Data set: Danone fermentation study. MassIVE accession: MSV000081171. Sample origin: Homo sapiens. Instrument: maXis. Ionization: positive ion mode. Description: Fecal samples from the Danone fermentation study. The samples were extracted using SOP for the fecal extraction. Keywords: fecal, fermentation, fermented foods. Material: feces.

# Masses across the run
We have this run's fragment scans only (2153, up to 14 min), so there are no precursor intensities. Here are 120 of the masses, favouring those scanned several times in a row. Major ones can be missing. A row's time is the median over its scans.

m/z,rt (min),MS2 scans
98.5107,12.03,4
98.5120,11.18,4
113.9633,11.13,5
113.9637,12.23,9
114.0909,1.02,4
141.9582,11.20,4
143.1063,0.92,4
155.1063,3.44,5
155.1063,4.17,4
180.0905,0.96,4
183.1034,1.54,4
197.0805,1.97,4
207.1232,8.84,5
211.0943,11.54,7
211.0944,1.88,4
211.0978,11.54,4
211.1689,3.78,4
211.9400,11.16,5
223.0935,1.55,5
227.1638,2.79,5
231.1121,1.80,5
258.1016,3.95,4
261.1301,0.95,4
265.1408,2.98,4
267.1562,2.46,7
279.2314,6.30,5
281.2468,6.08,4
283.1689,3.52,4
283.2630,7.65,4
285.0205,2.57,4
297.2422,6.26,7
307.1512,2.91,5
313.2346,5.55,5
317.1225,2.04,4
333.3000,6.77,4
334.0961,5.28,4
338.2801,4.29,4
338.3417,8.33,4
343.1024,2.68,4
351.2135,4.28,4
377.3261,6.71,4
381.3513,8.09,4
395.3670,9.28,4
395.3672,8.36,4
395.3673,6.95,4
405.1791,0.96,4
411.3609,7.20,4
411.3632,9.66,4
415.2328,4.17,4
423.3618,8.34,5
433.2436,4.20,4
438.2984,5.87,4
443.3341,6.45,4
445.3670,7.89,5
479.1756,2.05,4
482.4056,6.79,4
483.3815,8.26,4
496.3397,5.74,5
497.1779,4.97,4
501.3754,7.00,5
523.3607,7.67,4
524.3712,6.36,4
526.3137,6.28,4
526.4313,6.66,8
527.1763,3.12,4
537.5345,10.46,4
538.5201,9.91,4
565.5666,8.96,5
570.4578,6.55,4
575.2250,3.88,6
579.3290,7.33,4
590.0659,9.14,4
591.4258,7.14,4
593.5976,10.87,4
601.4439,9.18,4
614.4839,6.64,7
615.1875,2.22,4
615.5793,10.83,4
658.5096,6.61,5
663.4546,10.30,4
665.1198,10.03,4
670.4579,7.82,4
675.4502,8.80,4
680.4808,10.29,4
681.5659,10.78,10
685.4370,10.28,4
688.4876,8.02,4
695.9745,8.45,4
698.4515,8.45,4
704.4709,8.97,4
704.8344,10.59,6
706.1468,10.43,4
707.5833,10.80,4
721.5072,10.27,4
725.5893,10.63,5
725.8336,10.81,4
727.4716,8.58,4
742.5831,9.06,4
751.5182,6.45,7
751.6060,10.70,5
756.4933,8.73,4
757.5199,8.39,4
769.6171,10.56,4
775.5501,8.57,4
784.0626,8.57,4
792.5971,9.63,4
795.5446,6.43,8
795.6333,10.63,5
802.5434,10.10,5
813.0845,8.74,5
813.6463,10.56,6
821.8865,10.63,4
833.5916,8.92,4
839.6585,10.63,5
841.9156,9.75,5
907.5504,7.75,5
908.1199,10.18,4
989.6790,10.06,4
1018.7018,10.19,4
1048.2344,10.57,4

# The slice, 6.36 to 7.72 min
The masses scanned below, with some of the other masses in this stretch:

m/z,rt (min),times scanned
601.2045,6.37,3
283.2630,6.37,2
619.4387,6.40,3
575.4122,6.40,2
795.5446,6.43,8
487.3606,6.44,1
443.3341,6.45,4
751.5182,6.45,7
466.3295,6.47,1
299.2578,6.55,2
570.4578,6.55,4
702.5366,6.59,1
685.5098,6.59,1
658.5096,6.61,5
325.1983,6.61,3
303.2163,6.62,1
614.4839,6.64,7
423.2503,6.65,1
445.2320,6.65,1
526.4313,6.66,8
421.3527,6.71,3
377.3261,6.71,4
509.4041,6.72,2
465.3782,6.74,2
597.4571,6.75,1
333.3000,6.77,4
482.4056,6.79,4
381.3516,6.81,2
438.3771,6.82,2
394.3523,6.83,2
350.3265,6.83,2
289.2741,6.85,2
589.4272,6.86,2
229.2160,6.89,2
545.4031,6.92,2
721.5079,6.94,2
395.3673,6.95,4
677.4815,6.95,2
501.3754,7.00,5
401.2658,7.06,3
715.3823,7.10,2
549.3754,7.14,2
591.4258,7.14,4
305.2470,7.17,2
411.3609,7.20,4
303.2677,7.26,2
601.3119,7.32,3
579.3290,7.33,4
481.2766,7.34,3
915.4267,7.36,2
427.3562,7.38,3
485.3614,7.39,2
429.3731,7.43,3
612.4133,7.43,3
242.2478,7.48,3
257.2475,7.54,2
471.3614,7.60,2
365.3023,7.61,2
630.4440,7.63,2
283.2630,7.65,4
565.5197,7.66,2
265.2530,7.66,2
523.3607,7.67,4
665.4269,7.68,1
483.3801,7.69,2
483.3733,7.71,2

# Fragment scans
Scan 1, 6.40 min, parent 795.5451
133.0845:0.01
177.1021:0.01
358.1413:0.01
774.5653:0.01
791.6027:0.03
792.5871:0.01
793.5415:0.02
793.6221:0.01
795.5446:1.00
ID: Best ion formula, uncertain: C39H80NaO14+. Another ion of the same compound would help confirm this.

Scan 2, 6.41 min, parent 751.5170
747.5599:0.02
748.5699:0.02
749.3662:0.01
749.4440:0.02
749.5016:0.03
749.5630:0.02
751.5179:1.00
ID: Best ion formula, uncertain: C37H76NaO13+. Another ion of the same compound would help confirm this.

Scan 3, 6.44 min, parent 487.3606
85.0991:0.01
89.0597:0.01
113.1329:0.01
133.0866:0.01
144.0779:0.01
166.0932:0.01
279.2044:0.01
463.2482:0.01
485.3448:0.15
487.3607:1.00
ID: Best ion formula, uncertain: C25H52NaO7+. Another ion of the same compound would help confirm this.

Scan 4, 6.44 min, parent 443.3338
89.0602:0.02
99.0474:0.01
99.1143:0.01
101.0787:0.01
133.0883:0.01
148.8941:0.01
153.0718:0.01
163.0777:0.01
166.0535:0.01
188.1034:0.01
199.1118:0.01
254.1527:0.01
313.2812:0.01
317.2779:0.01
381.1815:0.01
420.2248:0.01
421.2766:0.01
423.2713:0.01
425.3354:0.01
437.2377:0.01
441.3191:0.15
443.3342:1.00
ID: Best ion formula, uncertain: C23H48NaO6+. Another ion of the same compound would help confirm this.

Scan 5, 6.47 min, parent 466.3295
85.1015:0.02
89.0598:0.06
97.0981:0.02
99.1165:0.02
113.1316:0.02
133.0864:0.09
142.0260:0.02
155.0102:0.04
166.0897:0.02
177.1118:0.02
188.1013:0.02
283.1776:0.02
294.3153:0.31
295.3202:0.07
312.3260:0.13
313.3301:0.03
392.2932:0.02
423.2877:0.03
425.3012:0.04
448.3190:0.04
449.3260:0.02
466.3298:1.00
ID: C23H49NO6P+; most likely C23H48NO6P as [M+H]+. No structure assigned. Confidence 0.92.
Peak assignments:
m/z 85.1015 C6H13+
m/z 99.1165 C7H15+
m/z 113.1316 C8H17+
m/z 142.0260 C2H9NO4P+
m/z 155.0102 C3H8O5P+
m/z 294.3153 C20H40N+ loss of C3H9O6P
m/z 312.3260 C20H42NO+ loss of C3H7O5P
m/z 392.2932 C20H43NO4P+ loss of C3H6O2
m/z 423.2877 C21H44O6P+ loss of C2H5N
m/z 425.3012 C21H46O6P+ loss of C2H3N
m/z 448.3190 C23H47NO5P+ loss of H2O
m/z 466.3298 C23H49NO6P+ precursor

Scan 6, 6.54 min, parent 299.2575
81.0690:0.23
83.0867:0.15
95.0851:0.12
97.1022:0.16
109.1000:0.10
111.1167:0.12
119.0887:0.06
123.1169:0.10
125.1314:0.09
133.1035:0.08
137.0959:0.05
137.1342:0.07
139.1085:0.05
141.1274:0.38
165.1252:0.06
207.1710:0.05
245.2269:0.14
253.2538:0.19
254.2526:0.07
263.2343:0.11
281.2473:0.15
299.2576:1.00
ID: C18H35O3+; most likely C18H34O3 as [M+H]+. No structure assigned. Confidence 0.86.
Peak assignments:
m/z 81.0690 C6H9+
m/z 95.0851 C7H11+
m/z 109.1000 C8H13+ loss of C10H22O3
m/z 111.1167 C8H15+ loss of C10H20O3
m/z 123.1169 C9H15+ loss of C9H20O3
m/z 125.1314 C9H17+ loss of C9H18O3
m/z 137.0959 C9H13O+
m/z 141.1274 C9H17O+ loss of C9H18O2
m/z 245.2269 C18H29+ loss of 3 H2O
m/z 281.2473 C18H33O2+ loss of H2O
m/z 299.2576 C18H35O3+ precursor
Candidates for C18H34O3 [M+H]+, with the chance of each:
10-Oxooctadecanoic acid, CCCCCCCCC(=O)CCCCCCCCC(=O)O (0.26)
FA 18:1+1O, CCCCCCCCC1OC1CCCCCCCC(=O)O (0.05)
something else (0.69)

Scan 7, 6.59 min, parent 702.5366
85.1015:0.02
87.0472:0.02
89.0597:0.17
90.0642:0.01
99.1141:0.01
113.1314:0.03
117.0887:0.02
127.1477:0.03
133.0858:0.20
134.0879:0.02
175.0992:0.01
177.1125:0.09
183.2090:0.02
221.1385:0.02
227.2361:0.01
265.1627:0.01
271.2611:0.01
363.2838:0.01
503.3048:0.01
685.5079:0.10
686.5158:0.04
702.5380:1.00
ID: [M+NH4]+ of C35H72O12; a weak lead is CCCCCCCCCCCCCOCCOCCOCCOCCOCCOCCOCCOCCOCCOCCOCCO or something close to it. Confidence 0.52. Likely class: Organooxygen compounds.
Peak assignments:
m/z 85.1015 C6H13+
m/z 89.0597 C4H9O2+
m/z 113.1314 C8H17+
m/z 127.1477 C9H19+
m/z 133.0858 C6H13O3+
m/z 177.1125 C8H17O4+
m/z 221.1385 C10H21O5+
m/z 227.2361 C15H31O+
m/z 265.1627 C12H25O6+
m/z 271.2611 C17H35O2+
m/z 503.3048 C22H47O12+ loss of C13H29N
m/z 685.5079 C35H73O12+ loss of NH3
m/z 702.5380 C35H76NO12+ precursor
Candidates for C35H72O12 [M+NH4]+, with the chance of each:
CCCCCCCCCCCCCOCCOCCOCCOCCOCCOCCOCCOCCOCCOCCOCCO (0.41)
CC(C)CCCCCCCCCCOCCOCCOCCOCCOCCOCCOCCOCCOCCOCCOCCO (0.07)
something else (0.52)

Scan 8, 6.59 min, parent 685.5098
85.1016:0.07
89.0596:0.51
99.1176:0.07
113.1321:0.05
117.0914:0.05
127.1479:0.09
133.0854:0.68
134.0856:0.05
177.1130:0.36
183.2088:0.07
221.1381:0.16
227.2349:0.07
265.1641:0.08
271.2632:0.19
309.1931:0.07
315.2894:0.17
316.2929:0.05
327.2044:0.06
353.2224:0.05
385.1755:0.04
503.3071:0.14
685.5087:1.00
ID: Elutes with scan 7, and together they fit one molecule, C35H72O12, as [M+NH4]+ there and [M+H]+ here. [M+H]+ of C35H72O12; a weak lead is CCCCCCCCCCCCCOCCOCCOCCOCCOCCOCCOCCOCCOCCOCCOCCO or something close to it. Confidence 0.51.
Peak assignments:
m/z 85.1016 C6H13+
m/z 89.0596 C4H9O2+
m/z 113.1321 C8H17+
m/z 117.0914 C6H13O2+
m/z 127.1479 C9H19+
m/z 133.0854 C6H13O3+
m/z 221.1381 C10H21O5+
m/z 265.1641 C12H25O6+
m/z 271.2632 C17H35O2+
m/z 315.2894 C19H39O3+
m/z 503.3071 C22H47O12+ loss of C13H26
m/z 685.5087 C35H73O12+ precursor
Candidates for C35H72O12 [M+H]+, with the chance of each:
CCCCCCCCCCCCCOCCOCCOCCOCCOCCOCCOCCOCCOCCOCCOCCO (0.37)
CC(C)CCCCCCCCCCOCCOCCOCCOCCOCCOCCOCCOCCOCCOCCOCCO (0.04)
something else (0.59)

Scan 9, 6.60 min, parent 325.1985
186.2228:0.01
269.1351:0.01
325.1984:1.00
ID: The ion is C16H30NaO5+. Another ion of the same compound would help confirm this.

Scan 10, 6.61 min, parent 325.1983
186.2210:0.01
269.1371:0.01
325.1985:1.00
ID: The ion is C16H30NaO5+. Another ion of the same compound would help confirm this.

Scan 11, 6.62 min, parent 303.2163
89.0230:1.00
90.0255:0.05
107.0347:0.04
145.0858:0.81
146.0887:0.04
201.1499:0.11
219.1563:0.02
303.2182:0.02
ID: C16H31O5+; most likely C16H30O5 as [M+H]+. No structure assigned. Confidence 0.92. Likely class: Fatty Acyls. A better scan would help confirm this.
Peak assignments:
m/z 89.0230 C3H5O3+
m/z 145.0858 C7H13O3+ loss of C9H18O2
m/z 303.2182 C16H31O5+ precursor
Candidates for C16H30O5 [M+H]+, with the chance of each:
dibutyl 2-butoxybutanedioate, CCCCOC(=O)CC(OCCCC)C(=O)OCCCC (0.45)
bis(2-methylpropyl) 2-(2-methylpropoxy)butanedioate, CC(C)COC(=O)CC(OCC(C)C)C(=O)OCC(C)C (0.13)
something else (0.42)

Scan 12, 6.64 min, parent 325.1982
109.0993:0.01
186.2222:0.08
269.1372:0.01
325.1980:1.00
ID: Comes out with scan 11, and the two masses fit one molecule, C16H30O5, as [M+H]+ there and [M+Na]+ here. The ion is then C16H30NaO5+.

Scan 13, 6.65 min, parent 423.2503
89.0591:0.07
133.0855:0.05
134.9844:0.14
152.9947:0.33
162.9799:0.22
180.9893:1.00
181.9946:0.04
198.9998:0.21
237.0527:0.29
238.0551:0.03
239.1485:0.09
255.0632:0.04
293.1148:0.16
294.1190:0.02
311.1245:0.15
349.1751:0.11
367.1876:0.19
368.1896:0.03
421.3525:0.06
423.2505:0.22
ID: [M+H]+ of C20H39O7P, probably dibutyl 2-dibutoxyphosphorylbutanedioate, CCCCOC(=O)CC(C(=O)OCCCC)P(=O)(OCCCC)OCCCC. Confidence 0.76.
Peak assignments:
m/z 89.0591 C4H9O2+
m/z 133.0855 C6H13O3+
m/z 134.9844 C3H4O4P+
m/z 152.9947 C3H6O5P+
m/z 180.9893 C4H6O6P+
m/z 198.9998 C4H8O7P+
m/z 237.0527 C8H14O6P+ loss of C12H26O
m/z 293.1148 C12H22O6P+ loss of C8H18O
m/z 311.1245 C12H24O7P+ loss of C8H16
m/z 349.1751 C16H30O6P+ loss of C4H10O
m/z 367.1876 C16H32O7P+ loss of C4H8
m/z 423.2505 C20H40O7P+ precursor
Candidates for C20H39O7P [M+H]+, with the chance of each:
dibutyl 2-dibutoxyphosphorylbutanedioate, CCCCOC(=O)CC(C(=O)OCCCC)P(=O)(OCCCC)OCCCC (0.76)
something else (0.24)

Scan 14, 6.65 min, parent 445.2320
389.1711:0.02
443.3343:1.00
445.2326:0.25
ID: Appears at about the same time as scan 13, and the two masses fit one molecule, C20H39O7P, as [M+H]+ there and [M+Na]+ here. The ion is then C20H39NaO7P+.

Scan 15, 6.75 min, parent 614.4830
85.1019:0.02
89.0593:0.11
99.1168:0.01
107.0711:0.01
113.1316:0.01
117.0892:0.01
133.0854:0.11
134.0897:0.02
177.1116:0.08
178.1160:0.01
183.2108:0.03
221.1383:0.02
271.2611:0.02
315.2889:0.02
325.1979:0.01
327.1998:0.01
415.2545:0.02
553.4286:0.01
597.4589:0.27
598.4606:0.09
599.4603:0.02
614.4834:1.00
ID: [M+NH4]+ of C31H64O10; a weak lead is CCCCCCCCCCCCCOCCOCCOCCOCCOCCOCCOCCOCCOCCO or something close to it. Confidence 0.51. Likely class: Organooxygen compounds.
Peak assignments:
m/z 85.1019 C6H13+
m/z 89.0593 C4H9O2+
m/z 133.0854 C6H13O3+
m/z 177.1116 C8H17O4+
m/z 183.2108 C13H27+
m/z 221.1383 C10H21O5+
m/z 271.2611 C17H35O2+
m/z 315.2889 C19H39O3+
m/z 415.2545 C18H39O10+ loss of C13H29N
m/z 597.4589 C31H65O10+ loss of NH3
m/z 614.4834 C31H68NO10+ precursor
Candidates for C31H64O10 [M+NH4]+, with the chance of each:
CCCCCCCCCCCCCOCCOCCOCCOCCOCCOCCOCCOCCOCCO (0.37)
CC(C)CCCCCCCCCCOCCOCCOCCOCCOCCOCCOCCOCCOCCO (0.06)
CCCCCCCCCCC(C)COCCOCCOCCOCCOCCOCCOCCOCCOCCO (0.04)
something else (0.53)

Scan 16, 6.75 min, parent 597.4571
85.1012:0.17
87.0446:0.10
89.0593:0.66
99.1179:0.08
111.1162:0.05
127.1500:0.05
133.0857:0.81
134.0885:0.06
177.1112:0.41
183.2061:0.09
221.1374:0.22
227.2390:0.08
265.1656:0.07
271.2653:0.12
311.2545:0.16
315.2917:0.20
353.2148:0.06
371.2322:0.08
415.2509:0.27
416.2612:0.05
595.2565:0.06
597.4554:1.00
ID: C31H65O10+; most likely C31H64O10 as [M+H]+. No structure assigned. Confidence 0.81.
Peak assignments:
m/z 85.1012 C6H13+
m/z 87.0446 C4H7O2+
m/z 89.0593 C4H9O2+
m/z 111.1162 C8H15+
m/z 133.0857 C6H13O3+
m/z 177.1112 C8H17O4+
m/z 221.1374 C10H21O5+
m/z 353.2148 C16H33O8+
m/z 415.2509 C18H39O10+ loss of C13H26
m/z 597.4554 C31H65O10+ precursor
Candidates for C31H64O10 [M+H]+, with the chance of each:
CCCCCCCCCCCCCOCCOCCOCCOCCOCCOCCOCCOCCOCCO (0.35)
CCCCCCCCCCC(C)COCCOCCOCCOCCOCCOCCOCCOCCOCCO (0.04)
CC(C)CCCCCCCCCCOCCOCCOCCOCCOCCOCCOCCOCCOCCO (0.04)
CCCCCCCC(CCCCC)OCCOCCOCCOCCOCCOCCOCCOCCOCCO (0.03)
something else (0.54)

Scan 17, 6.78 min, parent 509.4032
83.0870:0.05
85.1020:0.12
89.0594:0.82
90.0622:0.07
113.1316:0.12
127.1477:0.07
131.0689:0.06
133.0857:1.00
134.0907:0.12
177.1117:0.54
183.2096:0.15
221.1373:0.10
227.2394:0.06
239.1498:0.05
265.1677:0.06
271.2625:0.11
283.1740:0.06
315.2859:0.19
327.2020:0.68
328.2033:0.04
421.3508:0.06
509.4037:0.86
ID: C27H57O8+; most likely C27H56O8 as [M+H]+. No structure assigned. Confidence 0.88.
Peak assignments:
m/z 113.1316 C8H17+
m/z 127.1477 C9H19+
m/z 183.2096 C13H27+
m/z 271.2625 C17H35O2+
m/z 283.1740 C12H27O7+
m/z 327.2020 C14H31O8+ loss of C13H26
m/z 421.3508 C23H49O6+ loss of C4H8O2
m/z 509.4037 C27H57O8+ precursor
Candidates for C27H56O8 [M+H]+, with the chance of each:
CCCCCCCCCCCCCOCCOCCOCCOCCOCCOCCOCCO (0.27)
CC(C)CCCCCCCCCCOCCOCCOCCOCCOCCOCCOCCO (0.11)
something else (0.62)

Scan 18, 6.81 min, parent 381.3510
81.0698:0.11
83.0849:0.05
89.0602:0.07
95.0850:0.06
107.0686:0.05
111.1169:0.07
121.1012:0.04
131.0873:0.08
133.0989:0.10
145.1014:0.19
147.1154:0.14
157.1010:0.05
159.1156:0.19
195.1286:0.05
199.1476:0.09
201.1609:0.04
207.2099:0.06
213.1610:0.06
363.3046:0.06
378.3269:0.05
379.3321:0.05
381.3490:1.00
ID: Best ion formula, uncertain: C28H45+. A better scan would help confirm this.

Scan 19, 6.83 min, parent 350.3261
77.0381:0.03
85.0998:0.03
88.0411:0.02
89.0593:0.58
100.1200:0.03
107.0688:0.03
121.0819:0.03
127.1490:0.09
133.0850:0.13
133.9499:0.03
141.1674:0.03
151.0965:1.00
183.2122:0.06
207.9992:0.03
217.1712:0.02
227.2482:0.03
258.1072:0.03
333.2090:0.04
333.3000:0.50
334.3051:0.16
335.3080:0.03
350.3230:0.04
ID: C19H44NO4+; most likely C19H40O4 as [M+NH4]+. No structure assigned. Confidence 0.92. Likely class: Organooxygen compounds. A better scan would help confirm this.
Peak assignments:
m/z 151.0965 C6H15O4+ loss of C13H29N
m/z 333.3000 C19H41O4+ loss of NH3
m/z 350.3230 C19H44NO4+ precursor
Candidates for C19H40O4 [M+NH4]+, with the chance of each:
2-[2-(2-tridecoxyethoxy)ethoxy]ethanol, CCCCCCCCCCCCCOCCOCCOCCO (0.45)
2-[2-[2-(11-methyldodecoxy)ethoxy]ethoxy]ethanol, CC(C)CCCCCCCCCCOCCOCCOCCO (0.07)
something else (0.48)

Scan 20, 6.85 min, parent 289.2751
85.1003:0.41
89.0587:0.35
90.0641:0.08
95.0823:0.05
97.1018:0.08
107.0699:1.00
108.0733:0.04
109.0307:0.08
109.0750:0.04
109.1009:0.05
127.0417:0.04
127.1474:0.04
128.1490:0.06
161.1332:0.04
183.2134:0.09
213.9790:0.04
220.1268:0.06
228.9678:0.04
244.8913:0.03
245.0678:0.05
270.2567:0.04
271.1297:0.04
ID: C17H37O3+; most likely C17H36O3 as [M+H]+. No structure assigned. A better scan would help confirm this. Confidence 0.85.
Peak assignments:
m/z 85.1003 C6H13+
m/z 97.1018 C7H13+
m/z 107.0699 C4H11O3+ loss of C13H26
m/z 109.1009 C8H13+
m/z 127.1474 C9H19+ loss of C8H18O3

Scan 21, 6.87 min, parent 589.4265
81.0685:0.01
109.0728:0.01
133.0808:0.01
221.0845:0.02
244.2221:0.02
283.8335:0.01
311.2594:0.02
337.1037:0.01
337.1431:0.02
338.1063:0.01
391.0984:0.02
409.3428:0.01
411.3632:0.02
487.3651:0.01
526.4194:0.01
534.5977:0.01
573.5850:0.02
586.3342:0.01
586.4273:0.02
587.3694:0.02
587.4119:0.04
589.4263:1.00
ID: Best ion formula, uncertain: C39H57O4+. A better scan would help confirm this.

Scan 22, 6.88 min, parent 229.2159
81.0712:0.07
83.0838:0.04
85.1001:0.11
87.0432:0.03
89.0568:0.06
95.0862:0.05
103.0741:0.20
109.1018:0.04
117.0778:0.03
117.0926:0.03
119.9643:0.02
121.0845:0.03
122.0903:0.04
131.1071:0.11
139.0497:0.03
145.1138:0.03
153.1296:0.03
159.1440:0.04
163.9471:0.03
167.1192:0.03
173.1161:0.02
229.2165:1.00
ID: The ion is C14H29O2+.

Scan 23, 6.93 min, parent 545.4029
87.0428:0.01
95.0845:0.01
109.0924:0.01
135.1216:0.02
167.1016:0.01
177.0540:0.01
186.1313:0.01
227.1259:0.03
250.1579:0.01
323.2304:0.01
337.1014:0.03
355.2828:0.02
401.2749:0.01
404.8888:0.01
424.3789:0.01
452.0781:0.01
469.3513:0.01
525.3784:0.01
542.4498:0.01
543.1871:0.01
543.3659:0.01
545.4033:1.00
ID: Best ion formula, uncertain: C28H58NaO8+. Another ion of the same compound would help confirm this.

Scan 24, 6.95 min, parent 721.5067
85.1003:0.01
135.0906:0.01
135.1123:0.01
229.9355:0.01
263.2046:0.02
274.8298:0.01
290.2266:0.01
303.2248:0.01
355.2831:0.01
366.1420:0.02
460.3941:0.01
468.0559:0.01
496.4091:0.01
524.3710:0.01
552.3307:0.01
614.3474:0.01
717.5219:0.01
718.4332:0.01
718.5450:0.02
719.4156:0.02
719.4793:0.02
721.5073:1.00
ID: Best ion formula, uncertain: C36H74NaO12+. Another ion of the same compound would help confirm this.

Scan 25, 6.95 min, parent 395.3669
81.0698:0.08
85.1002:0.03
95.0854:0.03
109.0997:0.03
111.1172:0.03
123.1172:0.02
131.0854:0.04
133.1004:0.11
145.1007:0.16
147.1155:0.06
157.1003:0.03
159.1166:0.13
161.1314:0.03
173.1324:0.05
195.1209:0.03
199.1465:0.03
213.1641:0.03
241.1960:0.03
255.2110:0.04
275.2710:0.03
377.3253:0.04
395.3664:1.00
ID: Best ion formula, uncertain: C29H47+. Confidence 0.88. Likely class: Steroids and steroid derivatives.
Peak assignments:
m/z 81.0698 C6H9+
m/z 85.1002 C6H13+
m/z 95.0854 C7H11+
m/z 111.1172 C8H15+
m/z 123.1172 C9H15+
m/z 131.0854 C10H11+
m/z 133.1004 C10H13+
m/z 145.1007 C11H13+
m/z 147.1155 C11H15+
m/z 157.1003 C12H13+
m/z 159.1166 C12H15+
m/z 161.1314 C12H17+
m/z 173.1324 C13H17+
m/z 199.1465 C15H19+ loss of C14H28
m/z 213.1641 C16H21+ loss of C13H26
m/z 255.2110 C19H27+ loss of C10H20
m/z 275.2710 C20H35+ loss of C9H12
m/z 395.3664 C29H47+ precursor
Candidates, with the chance of each:
Ikshusterol, CCC(CCC(C)C1CCC2C3C(O)C=C4CC(O)CCC4(C)C3CCC12C)C(C)C as [M+H-2H2O]+ (0.19)
Stigmast-4-ene-3,6-diol, CCC(CCC(C)C1CCC2C3CC(O)C4=CC(O)CCC4(C)C3CCC12C)C(C)C as [M+H-2H2O]+ (0.04)
CCC(CCC(C)C1CCC2C3C=CC4=CC=CCC4(C)C3CCC12C)C(C)C as [M+H]+ (0.04)
something else (0.73)

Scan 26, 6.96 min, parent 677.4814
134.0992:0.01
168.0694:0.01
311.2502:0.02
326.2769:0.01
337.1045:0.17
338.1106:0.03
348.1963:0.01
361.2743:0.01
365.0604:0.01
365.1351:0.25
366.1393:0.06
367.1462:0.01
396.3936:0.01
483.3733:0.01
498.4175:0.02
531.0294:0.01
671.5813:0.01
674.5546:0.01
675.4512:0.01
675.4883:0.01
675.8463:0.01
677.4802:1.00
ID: Best ion formula, uncertain: C34H70NaO11+. Another ion of the same compound would help confirm this.

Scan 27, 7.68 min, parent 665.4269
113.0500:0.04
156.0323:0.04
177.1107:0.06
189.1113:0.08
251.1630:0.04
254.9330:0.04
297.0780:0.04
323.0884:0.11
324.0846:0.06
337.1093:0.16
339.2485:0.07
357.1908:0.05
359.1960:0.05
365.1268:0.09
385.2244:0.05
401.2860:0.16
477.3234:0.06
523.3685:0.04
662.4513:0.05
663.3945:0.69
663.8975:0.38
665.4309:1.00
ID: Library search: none. Formula: undetermined.

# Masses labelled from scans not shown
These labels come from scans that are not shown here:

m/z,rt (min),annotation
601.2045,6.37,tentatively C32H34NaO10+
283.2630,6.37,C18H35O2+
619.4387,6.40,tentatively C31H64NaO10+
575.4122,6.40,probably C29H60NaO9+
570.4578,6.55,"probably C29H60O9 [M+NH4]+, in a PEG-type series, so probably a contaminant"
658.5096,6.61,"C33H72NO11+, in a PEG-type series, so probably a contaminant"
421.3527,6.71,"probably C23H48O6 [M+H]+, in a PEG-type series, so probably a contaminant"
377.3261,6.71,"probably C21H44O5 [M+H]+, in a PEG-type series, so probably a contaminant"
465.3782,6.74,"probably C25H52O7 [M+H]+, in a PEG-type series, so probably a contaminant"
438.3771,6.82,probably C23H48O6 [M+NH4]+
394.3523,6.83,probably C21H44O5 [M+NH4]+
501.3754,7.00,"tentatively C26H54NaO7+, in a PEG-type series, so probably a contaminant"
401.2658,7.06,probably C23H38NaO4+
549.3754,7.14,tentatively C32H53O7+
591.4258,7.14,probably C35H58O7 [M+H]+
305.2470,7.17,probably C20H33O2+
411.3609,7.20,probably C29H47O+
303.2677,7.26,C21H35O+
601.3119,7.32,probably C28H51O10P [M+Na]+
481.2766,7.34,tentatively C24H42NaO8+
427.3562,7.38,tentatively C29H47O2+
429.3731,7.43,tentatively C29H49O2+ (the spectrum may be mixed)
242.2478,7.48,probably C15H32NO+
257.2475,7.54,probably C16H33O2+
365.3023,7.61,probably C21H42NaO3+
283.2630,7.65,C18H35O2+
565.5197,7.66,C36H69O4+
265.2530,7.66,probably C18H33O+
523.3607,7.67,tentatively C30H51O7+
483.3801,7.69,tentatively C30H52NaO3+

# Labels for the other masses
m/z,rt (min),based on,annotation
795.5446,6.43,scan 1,tentatively C39H80NaO14+
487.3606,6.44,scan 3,tentatively C25H52NaO7+
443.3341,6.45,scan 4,tentatively C23H48NaO6+
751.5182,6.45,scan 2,tentatively C37H76NaO13+
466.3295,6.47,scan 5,probably C23H48NO6P [M+H]+
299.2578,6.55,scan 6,probably C18H34O3 [M+H]+
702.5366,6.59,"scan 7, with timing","probably [M+NH4]+ of the molecule that gives 685.5098 (C35H72O12), usually a lab contaminant"
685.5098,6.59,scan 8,"tentatively CCCCCCCCCCCCCOCCOCCOCCOCCOCCOCCOCCOCCOCCOCCOCCO or an isomer, C35H72O12 [M+H]+, usually a lab contaminant"
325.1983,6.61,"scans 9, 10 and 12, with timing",probably [M+Na]+ of the molecule that gives 303.2163 (C16H30O5)
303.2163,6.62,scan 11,probably C16H30O5 [M+H]+
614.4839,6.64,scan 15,"tentatively CCCCCCCCCCCCCOCCOCCOCCOCCOCCOCCOCCOCCOCCO or an isomer, C31H64O10 [M+NH4]+, usually a lab contaminant"
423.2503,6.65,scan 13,"likely dibutyl 2-dibutoxyphosphorylbutanedioate, C20H39O7P [M+H]+, usually a lab contaminant"
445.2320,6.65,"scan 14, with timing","probably [M+Na]+ of the molecule that gives 423.2503 (likely dibutyl 2-dibutoxyphosphorylbutanedioate), usually a lab contaminant"
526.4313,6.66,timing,"probably [M+NH4]+ of the molecule that gives 509.4041 (C27H56O8), in a PEG-type series, so probably a contaminant"
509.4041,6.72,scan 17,"probably C27H56O8 [M+H]+, in a PEG-type series, so probably a contaminant"
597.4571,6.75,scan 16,"probably C31H64O10 [M+H]+, in a PEG-type series, so probably a contaminant"
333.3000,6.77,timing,probably [M+H]+ of the molecule that gives 350.3265 (C19H40O4)
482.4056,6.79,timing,"probably [M+NH4]+ of the molecule that gives 465.3782 (C25H52O7), in a PEG-type series, so probably a contaminant"
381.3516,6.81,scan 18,tentatively C28H45+
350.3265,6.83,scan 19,probably C19H40O4 [M+NH4]+
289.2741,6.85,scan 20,"probably C17H36O3 [M+H]+, in a PEG-type series, so probably a contaminant"
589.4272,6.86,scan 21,"tentatively C39H57O4+, in a PEG-type series, so probably a contaminant"
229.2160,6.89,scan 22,probably C14H29O2+
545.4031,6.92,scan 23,"tentatively C28H58NaO8+, in a PEG-type series, so probably a contaminant"
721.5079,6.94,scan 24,"tentatively C36H74NaO12+, in a PEG-type series, so probably a contaminant"
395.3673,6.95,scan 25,tentatively C29H47+
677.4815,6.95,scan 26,"tentatively C34H70NaO11+, in a PEG-type series, so probably a contaminant"
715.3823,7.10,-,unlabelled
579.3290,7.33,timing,probably [M+H]+ of the molecule that gives 601.3119 (C28H51O10P)
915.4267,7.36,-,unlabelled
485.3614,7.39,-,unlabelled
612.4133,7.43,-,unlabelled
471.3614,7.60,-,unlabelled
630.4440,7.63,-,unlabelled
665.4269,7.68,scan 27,unlabelled
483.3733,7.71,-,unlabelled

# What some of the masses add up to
- At 6.59 min, 2 masses probably come from one molecule, tentatively CCCCCCCCCCCCCOCCOCCOCCOCCOCCOCCOCCOCCOCCOCCOCCO or an isomer (C35H72O12), usually a lab contaminant: 685.5098 [M+H]+ and 702.5366 [M+NH4]+.
- At 6.62 min, 2 masses probably come from one molecule, C16H30O5: 303.2163 [M+H]+ and 325.1983 [M+Na]+.
- At 6.65 min, 2 masses probably come from one molecule, likely dibutyl 2-dibutoxyphosphorylbutanedioate (C20H39O7P), usually a lab contaminant: 423.2503 [M+H]+ and 445.2320 [M+Na]+.
- At 6.72 min, 2 masses probably come from one molecule, C27H56O8, in a PEG-type series, so probably a contaminant: 509.4041 [M+H]+ and 526.4313 [M+NH4]+.
- At 6.74 min, 2 masses probably come from one molecule, C25H52O7, in a PEG-type series, so probably a contaminant: 465.3782 [M+H]+ and 482.4056 [M+NH4]+.
- At 6.83 min, 2 masses probably come from one molecule, C19H40O4: 350.3265 [M+NH4]+ and 333.3000 [M+H]+.
- At 7.32 min, 2 masses probably come from one molecule, C28H51O10P: 601.3119 [M+Na]+ and 579.3290 [M+H]+.